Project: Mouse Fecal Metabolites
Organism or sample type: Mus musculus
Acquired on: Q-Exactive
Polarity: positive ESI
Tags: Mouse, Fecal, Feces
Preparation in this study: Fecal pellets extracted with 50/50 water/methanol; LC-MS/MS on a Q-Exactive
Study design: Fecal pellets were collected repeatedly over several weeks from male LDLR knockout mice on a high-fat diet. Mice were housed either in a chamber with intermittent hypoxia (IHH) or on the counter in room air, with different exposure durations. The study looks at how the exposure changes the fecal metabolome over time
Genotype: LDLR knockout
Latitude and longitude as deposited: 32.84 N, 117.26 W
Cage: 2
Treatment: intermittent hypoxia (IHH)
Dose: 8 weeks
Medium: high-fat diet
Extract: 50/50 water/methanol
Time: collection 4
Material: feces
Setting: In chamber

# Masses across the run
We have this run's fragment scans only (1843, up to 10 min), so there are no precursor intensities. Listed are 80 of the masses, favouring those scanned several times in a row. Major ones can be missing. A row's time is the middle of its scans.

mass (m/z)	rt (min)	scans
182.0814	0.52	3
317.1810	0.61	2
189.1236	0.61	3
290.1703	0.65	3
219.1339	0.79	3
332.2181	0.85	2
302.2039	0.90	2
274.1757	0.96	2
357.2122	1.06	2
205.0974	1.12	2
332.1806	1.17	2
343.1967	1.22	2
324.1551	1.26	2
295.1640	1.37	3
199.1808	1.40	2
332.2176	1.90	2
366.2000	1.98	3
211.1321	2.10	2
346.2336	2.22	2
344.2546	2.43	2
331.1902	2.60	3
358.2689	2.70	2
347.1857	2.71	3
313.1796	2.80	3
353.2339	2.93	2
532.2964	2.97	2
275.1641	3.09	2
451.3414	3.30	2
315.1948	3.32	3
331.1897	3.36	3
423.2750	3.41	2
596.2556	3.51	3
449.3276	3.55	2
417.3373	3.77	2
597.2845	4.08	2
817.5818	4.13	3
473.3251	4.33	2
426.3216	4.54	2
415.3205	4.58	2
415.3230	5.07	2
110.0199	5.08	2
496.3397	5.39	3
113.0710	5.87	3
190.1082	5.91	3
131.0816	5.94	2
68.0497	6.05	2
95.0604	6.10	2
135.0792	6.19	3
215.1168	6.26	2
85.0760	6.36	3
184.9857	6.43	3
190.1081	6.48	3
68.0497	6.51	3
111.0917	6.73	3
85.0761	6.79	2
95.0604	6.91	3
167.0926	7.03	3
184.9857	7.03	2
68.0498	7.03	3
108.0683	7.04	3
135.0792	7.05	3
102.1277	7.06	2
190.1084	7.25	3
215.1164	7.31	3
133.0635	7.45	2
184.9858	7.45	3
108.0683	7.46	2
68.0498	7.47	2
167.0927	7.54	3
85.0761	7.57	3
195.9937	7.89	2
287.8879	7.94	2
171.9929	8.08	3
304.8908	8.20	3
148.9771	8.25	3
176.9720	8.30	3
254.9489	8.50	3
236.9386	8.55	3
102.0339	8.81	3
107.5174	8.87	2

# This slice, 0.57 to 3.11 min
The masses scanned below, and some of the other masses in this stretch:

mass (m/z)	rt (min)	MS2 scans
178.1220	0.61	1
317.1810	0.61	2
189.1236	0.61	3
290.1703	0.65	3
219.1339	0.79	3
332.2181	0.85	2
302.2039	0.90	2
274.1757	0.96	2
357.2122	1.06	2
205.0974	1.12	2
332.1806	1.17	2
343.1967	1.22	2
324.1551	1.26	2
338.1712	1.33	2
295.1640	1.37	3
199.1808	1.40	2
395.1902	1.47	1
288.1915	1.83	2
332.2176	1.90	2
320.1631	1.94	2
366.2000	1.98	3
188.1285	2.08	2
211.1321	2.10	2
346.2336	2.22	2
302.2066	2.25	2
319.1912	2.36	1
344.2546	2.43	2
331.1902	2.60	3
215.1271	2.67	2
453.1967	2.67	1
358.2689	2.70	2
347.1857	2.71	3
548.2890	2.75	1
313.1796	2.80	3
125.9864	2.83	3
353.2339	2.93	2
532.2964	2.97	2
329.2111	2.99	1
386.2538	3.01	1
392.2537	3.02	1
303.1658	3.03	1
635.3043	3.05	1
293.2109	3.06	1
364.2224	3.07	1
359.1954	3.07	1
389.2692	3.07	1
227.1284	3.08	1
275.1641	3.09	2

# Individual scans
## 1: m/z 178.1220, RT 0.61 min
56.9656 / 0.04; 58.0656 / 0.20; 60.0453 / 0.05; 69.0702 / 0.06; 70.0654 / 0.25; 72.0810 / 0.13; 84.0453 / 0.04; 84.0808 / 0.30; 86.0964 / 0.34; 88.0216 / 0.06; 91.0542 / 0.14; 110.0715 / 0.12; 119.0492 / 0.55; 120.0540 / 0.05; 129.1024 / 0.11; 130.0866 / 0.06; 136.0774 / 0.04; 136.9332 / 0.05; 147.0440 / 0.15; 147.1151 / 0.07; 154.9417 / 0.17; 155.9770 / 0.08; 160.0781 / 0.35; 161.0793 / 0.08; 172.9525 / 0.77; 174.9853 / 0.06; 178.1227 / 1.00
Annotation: Composition C11H16NO+; not identified further. Confidence 0.99. Class: Benzene and substituted derivatives.
Candidates for C11H16NO [M]+, with the chance of each:
- (2-formylphenyl)methyl-trimethylazanium, C[N+](C)(C)Cc1ccccc1C=O: 0.28
- (3-formylphenyl)methyl-trimethylazanium, C[N+](C)(C)Cc1cccc(C=O)c1: 0.22
- trimethyl(phenacyl)azanium, C[N+](C)(C)CC(=O)c1ccccc1: 0.10
- not listed: 0.40
Annotated peaks:
- 178.1227: precursor
- 119.0492: C8H7O+ (C3H9N lost)
- 91.0542: C7H7+ (C4H9NO lost)
- 86.0964: C5H12N+ (C6H4O lost)
- 84.0808: C5H10N+ (C6H6O lost)
- 84.0453: C4H6NO+ (C7H10 lost)
- 72.0810: C4H10N+
- 70.0654: C4H8N+
- 69.0702: C5H9+
- 60.0453: C2H6NO+
- 58.0656: C3H8N+

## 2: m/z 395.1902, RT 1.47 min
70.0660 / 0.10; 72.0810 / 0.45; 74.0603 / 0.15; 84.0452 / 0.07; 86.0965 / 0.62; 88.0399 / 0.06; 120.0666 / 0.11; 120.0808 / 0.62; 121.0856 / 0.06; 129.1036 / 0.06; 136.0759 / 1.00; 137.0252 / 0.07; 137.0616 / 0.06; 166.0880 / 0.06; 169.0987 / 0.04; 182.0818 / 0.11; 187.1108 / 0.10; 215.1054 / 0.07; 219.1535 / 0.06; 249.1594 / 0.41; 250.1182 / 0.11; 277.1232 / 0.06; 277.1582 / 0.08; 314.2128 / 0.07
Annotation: Likely formula C18H26N4O6 ([M+H]+, ion C18H27N4O6+). Confidence 0.76.
Annotated peaks:
- 250.1182: C12H16N3O3+
- 249.1594: C14H21N2O2+
- 187.1108: C13H15O+
- 182.0818: C9H12NO3+
- 136.0759: C8H10NO+
- 120.0808: C8H10N+
- 120.0666: C4H10NO3+
- 88.0399: C3H6NO2+
- 86.0965: C5H12N+
- 84.0452: C4H6NO+
- 74.0603: C3H8NO+
- 72.0810: C4H10N+
- 70.0660: C4H8N+

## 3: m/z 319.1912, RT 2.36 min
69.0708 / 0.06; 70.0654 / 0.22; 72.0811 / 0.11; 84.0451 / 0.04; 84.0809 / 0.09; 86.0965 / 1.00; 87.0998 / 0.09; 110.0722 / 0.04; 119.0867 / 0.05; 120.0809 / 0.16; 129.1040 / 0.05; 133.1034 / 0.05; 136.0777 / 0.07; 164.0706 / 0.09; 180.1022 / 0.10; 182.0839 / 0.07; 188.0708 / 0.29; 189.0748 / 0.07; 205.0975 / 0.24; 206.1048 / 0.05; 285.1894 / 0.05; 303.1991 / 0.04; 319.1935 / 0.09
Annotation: Low-mass fragments fit 120.0809 C8H10N+, 86.0965 C5H12N+, 84.0809 C5H10N+, 72.0811 C4H10N+, 70.0654 C4H8N+, 69.0708 C5H9+. Often a marker: 120.0809 (phenylalanine immonium), 86.0965 (leucine or isoleucine immonium), 70.0654 (proline immonium); isomers are possible.

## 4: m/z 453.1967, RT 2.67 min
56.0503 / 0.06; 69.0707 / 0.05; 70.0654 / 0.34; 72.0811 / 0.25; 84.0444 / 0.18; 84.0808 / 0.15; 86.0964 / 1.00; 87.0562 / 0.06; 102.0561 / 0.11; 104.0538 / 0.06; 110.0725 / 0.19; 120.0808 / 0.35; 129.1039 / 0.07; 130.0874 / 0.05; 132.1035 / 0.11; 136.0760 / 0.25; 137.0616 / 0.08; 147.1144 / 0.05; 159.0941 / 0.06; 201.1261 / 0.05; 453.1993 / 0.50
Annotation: Low-mass fragments fit 120.0808 C8H10N+, 102.0561 C4H8NO2+, 87.0562 C3H7N2O+, 86.0964 C5H12N+, 84.0808 C5H10N+, 84.0444 C4H6NO+, 72.0811 C4H10N+, 70.0654 C4H8N+, 56.0503 C3H6N+. Often a marker: 120.0808 (phenylalanine immonium), 86.0964 (leucine or isoleucine immonium), 84.0444 (glutamate or glutamine fragment); isomers are possible.

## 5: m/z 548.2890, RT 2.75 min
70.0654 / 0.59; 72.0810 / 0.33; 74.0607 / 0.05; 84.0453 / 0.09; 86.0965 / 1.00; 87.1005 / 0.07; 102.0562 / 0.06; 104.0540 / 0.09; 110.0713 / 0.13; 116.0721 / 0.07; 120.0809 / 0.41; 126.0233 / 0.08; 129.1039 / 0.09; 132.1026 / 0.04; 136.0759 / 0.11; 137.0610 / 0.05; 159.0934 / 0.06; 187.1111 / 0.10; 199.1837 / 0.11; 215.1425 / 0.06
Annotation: Low-mass fragments fit 120.0809 C8H10N+, 102.0562 C4H8NO2+, 86.0965 C5H12N+, 84.0453 C4H6NO+, 74.0607 C3H8NO+, 72.0810 C4H10N+, 70.0654 C4H8N+. Often a marker: 120.0809 (phenylalanine immonium), 86.0965 (leucine or isoleucine immonium), 70.0654 (proline immonium); isomers are possible.

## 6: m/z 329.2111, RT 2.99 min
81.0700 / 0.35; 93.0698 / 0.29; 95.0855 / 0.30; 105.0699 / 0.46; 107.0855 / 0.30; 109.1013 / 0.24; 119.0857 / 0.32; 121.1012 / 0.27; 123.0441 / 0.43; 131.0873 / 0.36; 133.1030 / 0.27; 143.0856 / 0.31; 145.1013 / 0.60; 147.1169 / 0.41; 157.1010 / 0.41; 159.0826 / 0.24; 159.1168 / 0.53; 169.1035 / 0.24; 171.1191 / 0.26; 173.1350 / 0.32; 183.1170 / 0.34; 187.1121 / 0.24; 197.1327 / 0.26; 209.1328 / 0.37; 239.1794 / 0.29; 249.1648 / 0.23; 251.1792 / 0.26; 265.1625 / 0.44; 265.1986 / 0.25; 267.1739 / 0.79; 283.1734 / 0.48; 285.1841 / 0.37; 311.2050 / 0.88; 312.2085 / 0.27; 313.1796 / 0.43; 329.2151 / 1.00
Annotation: Composition C21H29O3+; not identified further. Confidence 1.00.
Annotated peaks:
- 329.2151: precursor
- 313.1796: C20H25O3+ (CH4 lost)
- 285.1841: C19H25O2+ (C2H4O lost)
- 267.1739: C19H23O+ (C2H6O2 lost)
- 251.1792: C19H23+ (C2H6O3 lost)
- 249.1648: C19H21+
- 239.1794: C18H23+ (C3H6O3 lost)
- 209.1328: C16H17+
- 197.1327: C15H17+
- 187.1121: C13H15O+
- 183.1170: C14H15+
- 159.1168: C12H15+
- 157.1010: C12H13+
- 147.1169: C11H15+
- 145.1013: C11H13+
- 143.0856: C11H11+
- 123.0441: C7H7O2+
- 121.1012: C9H13+
- 119.0857: C9H11+
- 109.1013: C8H13+
- 107.0855: C8H11+
- 105.0699: C8H9+
- 95.0855: C7H11+
- 93.0698: C7H9+
- 81.0700: C6H9+

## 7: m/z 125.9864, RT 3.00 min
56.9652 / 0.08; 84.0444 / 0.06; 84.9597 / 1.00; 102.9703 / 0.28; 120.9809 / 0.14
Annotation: Reads as calcium adduct ion (CaC3H4NO2+). Confidence 0.65.

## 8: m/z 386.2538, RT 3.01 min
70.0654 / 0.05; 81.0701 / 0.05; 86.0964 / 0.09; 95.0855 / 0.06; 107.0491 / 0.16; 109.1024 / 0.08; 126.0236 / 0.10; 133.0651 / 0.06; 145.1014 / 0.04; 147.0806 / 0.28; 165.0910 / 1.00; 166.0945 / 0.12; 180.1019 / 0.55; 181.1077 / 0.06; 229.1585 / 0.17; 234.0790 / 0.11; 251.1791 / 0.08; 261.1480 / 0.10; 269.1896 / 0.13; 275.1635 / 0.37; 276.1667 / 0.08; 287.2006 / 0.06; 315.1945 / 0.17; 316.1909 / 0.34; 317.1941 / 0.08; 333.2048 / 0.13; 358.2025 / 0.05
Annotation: Tentative composition C20H36NO6+. Confidence 0.53.
Annotated peaks:
- 333.2048: C20H29O4+ (2 H2O + NH3 lost)
- 316.1909: C19H26NO3+
- 315.1945: C20H27O3+
- 287.2006: C19H27O2+
- 275.1635: C17H23O3+
- 269.1896: C19H25O+
- 251.1791: C19H23+
- 180.1019: C10H14NO2+
- 165.0910: C10H13O2+
- 147.0806: C10H11O+
- 145.1014: C11H13+
- 133.0651: C9H9O+
- 109.1024: C8H13+
- 107.0491: C7H7O+
- 95.0855: C7H11+
- 81.0701: C6H9+

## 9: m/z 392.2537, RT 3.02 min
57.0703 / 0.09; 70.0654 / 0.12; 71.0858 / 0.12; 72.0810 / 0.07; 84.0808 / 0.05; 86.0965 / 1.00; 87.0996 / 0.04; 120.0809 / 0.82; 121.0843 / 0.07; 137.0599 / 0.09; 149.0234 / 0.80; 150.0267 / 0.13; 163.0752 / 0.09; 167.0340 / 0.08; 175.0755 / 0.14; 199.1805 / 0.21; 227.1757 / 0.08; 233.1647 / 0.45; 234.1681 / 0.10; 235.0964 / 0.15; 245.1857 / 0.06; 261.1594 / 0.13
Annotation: Tentatively Leu-Ile-Phe, CCC(C)C(NC(=O)C(N)CC(C)C)C(=O)NC(Cc1ccccc1)C(=O)O or a related isomer (C21H33N3O4, [M+H]+). Confidence 0.52.
Annotated peaks:
- 261.1594: C15H21N2O2+
- 245.1857: C12H25N2O3+
- 235.0964: C13H15O4+
- 233.1647: C14H21N2O+
- 227.1757: C12H23N2O2+
- 199.1805: C11H23N2O+
- 175.0755: C11H11O2+
- 167.0340: C8H7O4+
- 163.0752: C10H11O2+
- 149.0234: C8H5O3+
- 137.0599: C8H9O2+
- 120.0809: C8H10N+
- 86.0965: C5H12N+
- 84.0808: C5H10N+
- 72.0810: C4H10N+
- 71.0858: C5H11+
- 70.0654: C4H8N+
- 57.0703: C4H9+

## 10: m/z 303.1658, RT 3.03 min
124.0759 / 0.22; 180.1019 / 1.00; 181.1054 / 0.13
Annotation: Tentative composition C12H23N4O5+. May be an in-source fragment. Confidence 0.86.
Annotated peaks:
- 180.1019: C10H14NO2+
- 124.0759: C7H10NO+

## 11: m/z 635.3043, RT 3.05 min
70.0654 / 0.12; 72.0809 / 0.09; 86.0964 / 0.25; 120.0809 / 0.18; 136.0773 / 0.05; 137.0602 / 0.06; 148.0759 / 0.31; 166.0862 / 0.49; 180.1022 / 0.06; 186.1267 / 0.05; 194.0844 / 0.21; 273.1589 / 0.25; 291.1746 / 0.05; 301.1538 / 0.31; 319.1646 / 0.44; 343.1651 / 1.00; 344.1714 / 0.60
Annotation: Tentative composition C34H43N4O8+. Confidence 0.71.
Annotated peaks:
- 344.1714: C16H26NO7+
- 343.1651: C19H23N2O4+
- 319.1646: C17H23N2O4+
- 301.1538: C17H21N2O3+
- 291.1746: C21H23O+
- 273.1589: C16H21N2O2+
- 194.0844: C13H10N2+•
- 186.1267: C13H16N+
- 180.1022: C10H14NO2+
- 166.0862: C9H12NO2+
- 148.0759: C9H10NO+
- 137.0602: C8H9O2+
- 120.0809: C8H10N+
- 86.0964: C5H12N+
- 72.0809: C4H10N+
- 70.0654: C4H8N+

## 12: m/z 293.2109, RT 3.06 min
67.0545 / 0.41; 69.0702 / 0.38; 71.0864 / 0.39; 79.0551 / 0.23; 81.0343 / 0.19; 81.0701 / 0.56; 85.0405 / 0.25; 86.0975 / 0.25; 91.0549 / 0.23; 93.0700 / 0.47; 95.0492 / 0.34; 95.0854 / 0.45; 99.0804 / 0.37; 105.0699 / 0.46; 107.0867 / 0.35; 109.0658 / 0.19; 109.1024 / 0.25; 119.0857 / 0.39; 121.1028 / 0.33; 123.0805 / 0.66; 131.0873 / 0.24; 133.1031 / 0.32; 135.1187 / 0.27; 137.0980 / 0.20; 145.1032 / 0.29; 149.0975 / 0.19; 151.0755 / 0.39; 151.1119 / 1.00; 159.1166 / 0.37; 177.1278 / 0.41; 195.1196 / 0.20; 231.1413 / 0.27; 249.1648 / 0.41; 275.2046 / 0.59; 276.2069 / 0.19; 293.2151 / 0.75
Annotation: Low-mass fragments fit 159.1166 C12H15+, 119.0857 C9H11+, 109.1024 C8H13+, 109.0658 C7H9O+, 107.0867 C8H11+, 105.0699 C8H9+, 95.0854 C7H11+, 93.0700 C7H9+, 91.0549 C7H7+, 86.0975 C5H12N+, 85.0405 C3H5N2O+, 81.0701 C6H9+, 81.0343 C5H5O+, 79.0551 C6H7+, 71.0864 C5H11+, 69.0702 C5H9+, 67.0545 C5H7+. Often a marker: 91.0549 (benzyl or tropylium), 86.0975 (leucine or isoleucine immonium); isomers are possible.

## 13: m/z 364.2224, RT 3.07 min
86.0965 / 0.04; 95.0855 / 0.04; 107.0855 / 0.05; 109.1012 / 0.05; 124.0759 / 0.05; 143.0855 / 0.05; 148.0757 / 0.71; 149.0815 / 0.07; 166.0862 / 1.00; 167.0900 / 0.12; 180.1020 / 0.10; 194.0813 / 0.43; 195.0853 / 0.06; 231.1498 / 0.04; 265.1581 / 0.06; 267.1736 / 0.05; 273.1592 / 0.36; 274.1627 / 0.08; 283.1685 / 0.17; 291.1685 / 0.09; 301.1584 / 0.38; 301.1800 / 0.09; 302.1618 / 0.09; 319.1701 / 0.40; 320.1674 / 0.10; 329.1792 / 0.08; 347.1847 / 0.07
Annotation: Tentative composition C19H30N3O4+. A better scan would help confirm this. Confidence 0.79.
Annotated peaks:
- 291.1685: C16H23N2O3+ (C3H7NO lost)
- 273.1592: C16H21N2O2+ (C3H9NO2 lost)
- 231.1498: C14H19N2O+
- 194.0813: C10H12NO3+
- 180.1020: C10H14NO2+
- 166.0862: C9H12NO2+
- 148.0757: C9H10NO+
- 143.0855: C11H11+
- 124.0759: C7H10NO+
- 109.1012: C8H13+
- 107.0855: C8H11+
- 95.0855: C7H11+
- 86.0965: C5H12N+

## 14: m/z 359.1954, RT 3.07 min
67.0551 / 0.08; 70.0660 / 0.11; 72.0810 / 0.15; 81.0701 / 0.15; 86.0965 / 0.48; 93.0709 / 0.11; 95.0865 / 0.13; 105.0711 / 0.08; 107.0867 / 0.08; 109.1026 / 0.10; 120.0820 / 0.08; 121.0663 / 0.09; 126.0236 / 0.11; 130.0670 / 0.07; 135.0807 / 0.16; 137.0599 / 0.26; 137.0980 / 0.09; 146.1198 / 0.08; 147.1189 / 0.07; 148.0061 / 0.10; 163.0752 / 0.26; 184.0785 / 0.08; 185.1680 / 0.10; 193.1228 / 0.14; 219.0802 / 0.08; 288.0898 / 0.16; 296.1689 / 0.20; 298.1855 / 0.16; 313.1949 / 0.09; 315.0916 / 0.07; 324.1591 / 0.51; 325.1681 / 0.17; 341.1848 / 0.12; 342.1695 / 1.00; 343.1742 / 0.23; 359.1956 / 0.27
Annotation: Composition C20H27N2O4+; not identified further. A better scan would help confirm this. Confidence 0.93.
Annotated peaks:
- 359.1956: precursor
- 342.1695: C20H24NO4+ (NH3 lost)
- 341.1848: C20H25N2O3+ (H2O lost)
- 325.1681: C20H23NO3+•
- 324.1591: C20H22NO3+ (H2O + NH3 lost)
- 193.1228: C12H17O2+
- 163.0752: C10H11O2+
- 137.0599: C8H9O2+
- 135.0807: C9H11O+
- 120.0820: C8H10N+
- 107.0867: C8H11+
- 105.0711: C8H9+
- 95.0865: C7H11+
- 93.0709: C7H9+
- 86.0965: C5H12N+
- 81.0701: C6H9+
- 72.0810: C4H10N+
- 70.0660: C4H8N+
- 67.0551: C5H7+

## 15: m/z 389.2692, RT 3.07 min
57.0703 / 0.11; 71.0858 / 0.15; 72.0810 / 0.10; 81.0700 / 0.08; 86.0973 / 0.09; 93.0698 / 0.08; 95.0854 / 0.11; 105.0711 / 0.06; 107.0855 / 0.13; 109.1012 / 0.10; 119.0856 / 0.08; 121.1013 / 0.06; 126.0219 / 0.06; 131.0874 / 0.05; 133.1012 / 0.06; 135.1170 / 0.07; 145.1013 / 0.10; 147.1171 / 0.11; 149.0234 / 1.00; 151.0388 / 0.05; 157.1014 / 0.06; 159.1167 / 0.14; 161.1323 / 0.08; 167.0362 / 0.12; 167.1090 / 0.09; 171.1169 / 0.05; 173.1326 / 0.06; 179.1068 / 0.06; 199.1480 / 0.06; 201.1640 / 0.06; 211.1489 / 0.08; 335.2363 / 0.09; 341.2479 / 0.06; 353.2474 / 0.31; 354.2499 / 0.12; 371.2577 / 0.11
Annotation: Likely formula C24H36O4 ([M+H]+, ion C24H37O4+). Confidence 0.81.
Candidates for C24H36O4 [M+H]+, with the chance of each:
- 3,12-Diketocholanic acid, CC(CCC(=O)O)C1CCC2C3CCC4CC(=O)CCC4(C)C3CC(=O)C12C: 0.06
- CC(=O)OC1CCC2(C)C(CC=C3C2CCC2(C)C3CCC2C(C)C(=O)O)C1: 0.06
- not listed: 0.88
Annotated peaks:
- 371.2577: C24H35O3+ (H2O lost)
- 353.2474: C24H33O2+ (2 H2O lost)
- 341.2479: C23H33O2+ (CH4O2 lost)
- 335.2363: C24H31O+ (3 H2O lost)
- 211.1489: C16H19+
- 201.1640: C15H21+
- 199.1480: C15H19+
- 179.1068: C11H15O2+
- 173.1326: C13H17+
- 171.1169: C13H15+
- 161.1323: C12H17+
- 159.1167: C12H15+
- 157.1014: C12H13+
- 151.0388: C8H7O3+
- 149.0234: C8H5O3+
- 147.1171: C11H15+
- 145.1013: C11H13+
- 135.1170: C10H15+
- 133.1012: C10H13+
- 121.1013: C9H13+
- 119.0856: C9H11+
- 109.1012: C8H13+
- 107.0855: C8H11+
- 105.0711: C8H9+
- 95.0854: C7H11+
- 93.0698: C7H9+
- 81.0700: C6H9+
- 71.0858: C5H11+
- 57.0703: C4H9+

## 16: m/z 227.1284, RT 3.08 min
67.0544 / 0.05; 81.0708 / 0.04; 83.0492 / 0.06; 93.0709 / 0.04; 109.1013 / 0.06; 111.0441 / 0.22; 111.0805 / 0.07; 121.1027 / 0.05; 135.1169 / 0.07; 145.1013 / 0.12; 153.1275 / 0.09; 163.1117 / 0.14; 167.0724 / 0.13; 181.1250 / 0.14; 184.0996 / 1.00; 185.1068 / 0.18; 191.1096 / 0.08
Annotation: Composition C12H19O4+; not identified further. May be an in-source fragment. Much of the strong signal is not assigned to this ion.

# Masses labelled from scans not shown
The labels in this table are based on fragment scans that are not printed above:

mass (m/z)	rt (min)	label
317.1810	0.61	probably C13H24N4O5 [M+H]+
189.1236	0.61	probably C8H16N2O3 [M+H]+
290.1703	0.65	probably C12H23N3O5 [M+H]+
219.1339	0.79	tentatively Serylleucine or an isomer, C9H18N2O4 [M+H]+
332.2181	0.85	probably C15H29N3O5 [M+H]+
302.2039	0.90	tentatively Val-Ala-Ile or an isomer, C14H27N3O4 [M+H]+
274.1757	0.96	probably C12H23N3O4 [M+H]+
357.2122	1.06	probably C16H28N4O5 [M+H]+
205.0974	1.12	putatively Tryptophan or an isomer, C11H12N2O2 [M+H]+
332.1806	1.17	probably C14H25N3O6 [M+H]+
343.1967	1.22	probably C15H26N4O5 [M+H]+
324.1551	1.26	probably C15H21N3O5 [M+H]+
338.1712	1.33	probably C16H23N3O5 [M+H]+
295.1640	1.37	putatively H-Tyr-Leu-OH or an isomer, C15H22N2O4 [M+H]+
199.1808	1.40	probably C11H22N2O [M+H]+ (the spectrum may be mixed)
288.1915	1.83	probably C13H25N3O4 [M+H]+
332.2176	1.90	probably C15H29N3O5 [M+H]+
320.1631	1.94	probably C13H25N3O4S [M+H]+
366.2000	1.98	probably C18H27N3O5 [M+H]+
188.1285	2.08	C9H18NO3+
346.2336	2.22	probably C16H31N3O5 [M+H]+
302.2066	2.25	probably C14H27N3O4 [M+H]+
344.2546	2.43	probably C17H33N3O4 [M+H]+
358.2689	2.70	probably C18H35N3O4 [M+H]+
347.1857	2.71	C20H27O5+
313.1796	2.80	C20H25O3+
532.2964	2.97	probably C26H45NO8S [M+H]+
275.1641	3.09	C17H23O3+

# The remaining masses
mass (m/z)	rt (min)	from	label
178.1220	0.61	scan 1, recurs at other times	C11H16NO+ (perhaps background, or a peak's tail)
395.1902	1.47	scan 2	probably C18H26N4O6 [M+H]+
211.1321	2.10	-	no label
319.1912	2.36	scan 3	no label
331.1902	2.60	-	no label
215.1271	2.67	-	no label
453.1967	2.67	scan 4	no label
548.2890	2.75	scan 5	no label
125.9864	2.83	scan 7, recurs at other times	probably a calcium adduct ion (perhaps background, or a peak's tail)
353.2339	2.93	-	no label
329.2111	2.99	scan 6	C21H29O3+
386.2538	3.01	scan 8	tentatively C20H36NO6+
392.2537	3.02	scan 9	tentatively Leu-Ile-Phe or an isomer, C21H33N3O4 [M+H]+
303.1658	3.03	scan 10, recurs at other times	tentatively C12H23N4O5+ (perhaps background, or a peak's tail)
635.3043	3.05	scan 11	tentatively C34H43N4O8+
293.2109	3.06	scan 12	no label
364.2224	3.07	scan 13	tentatively C19H30N3O4+
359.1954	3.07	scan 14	probably C20H27N2O4+
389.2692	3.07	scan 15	probably C24H36O4 [M+H]+
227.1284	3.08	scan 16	probably C12H19O4+ (the spectrum may be mixed)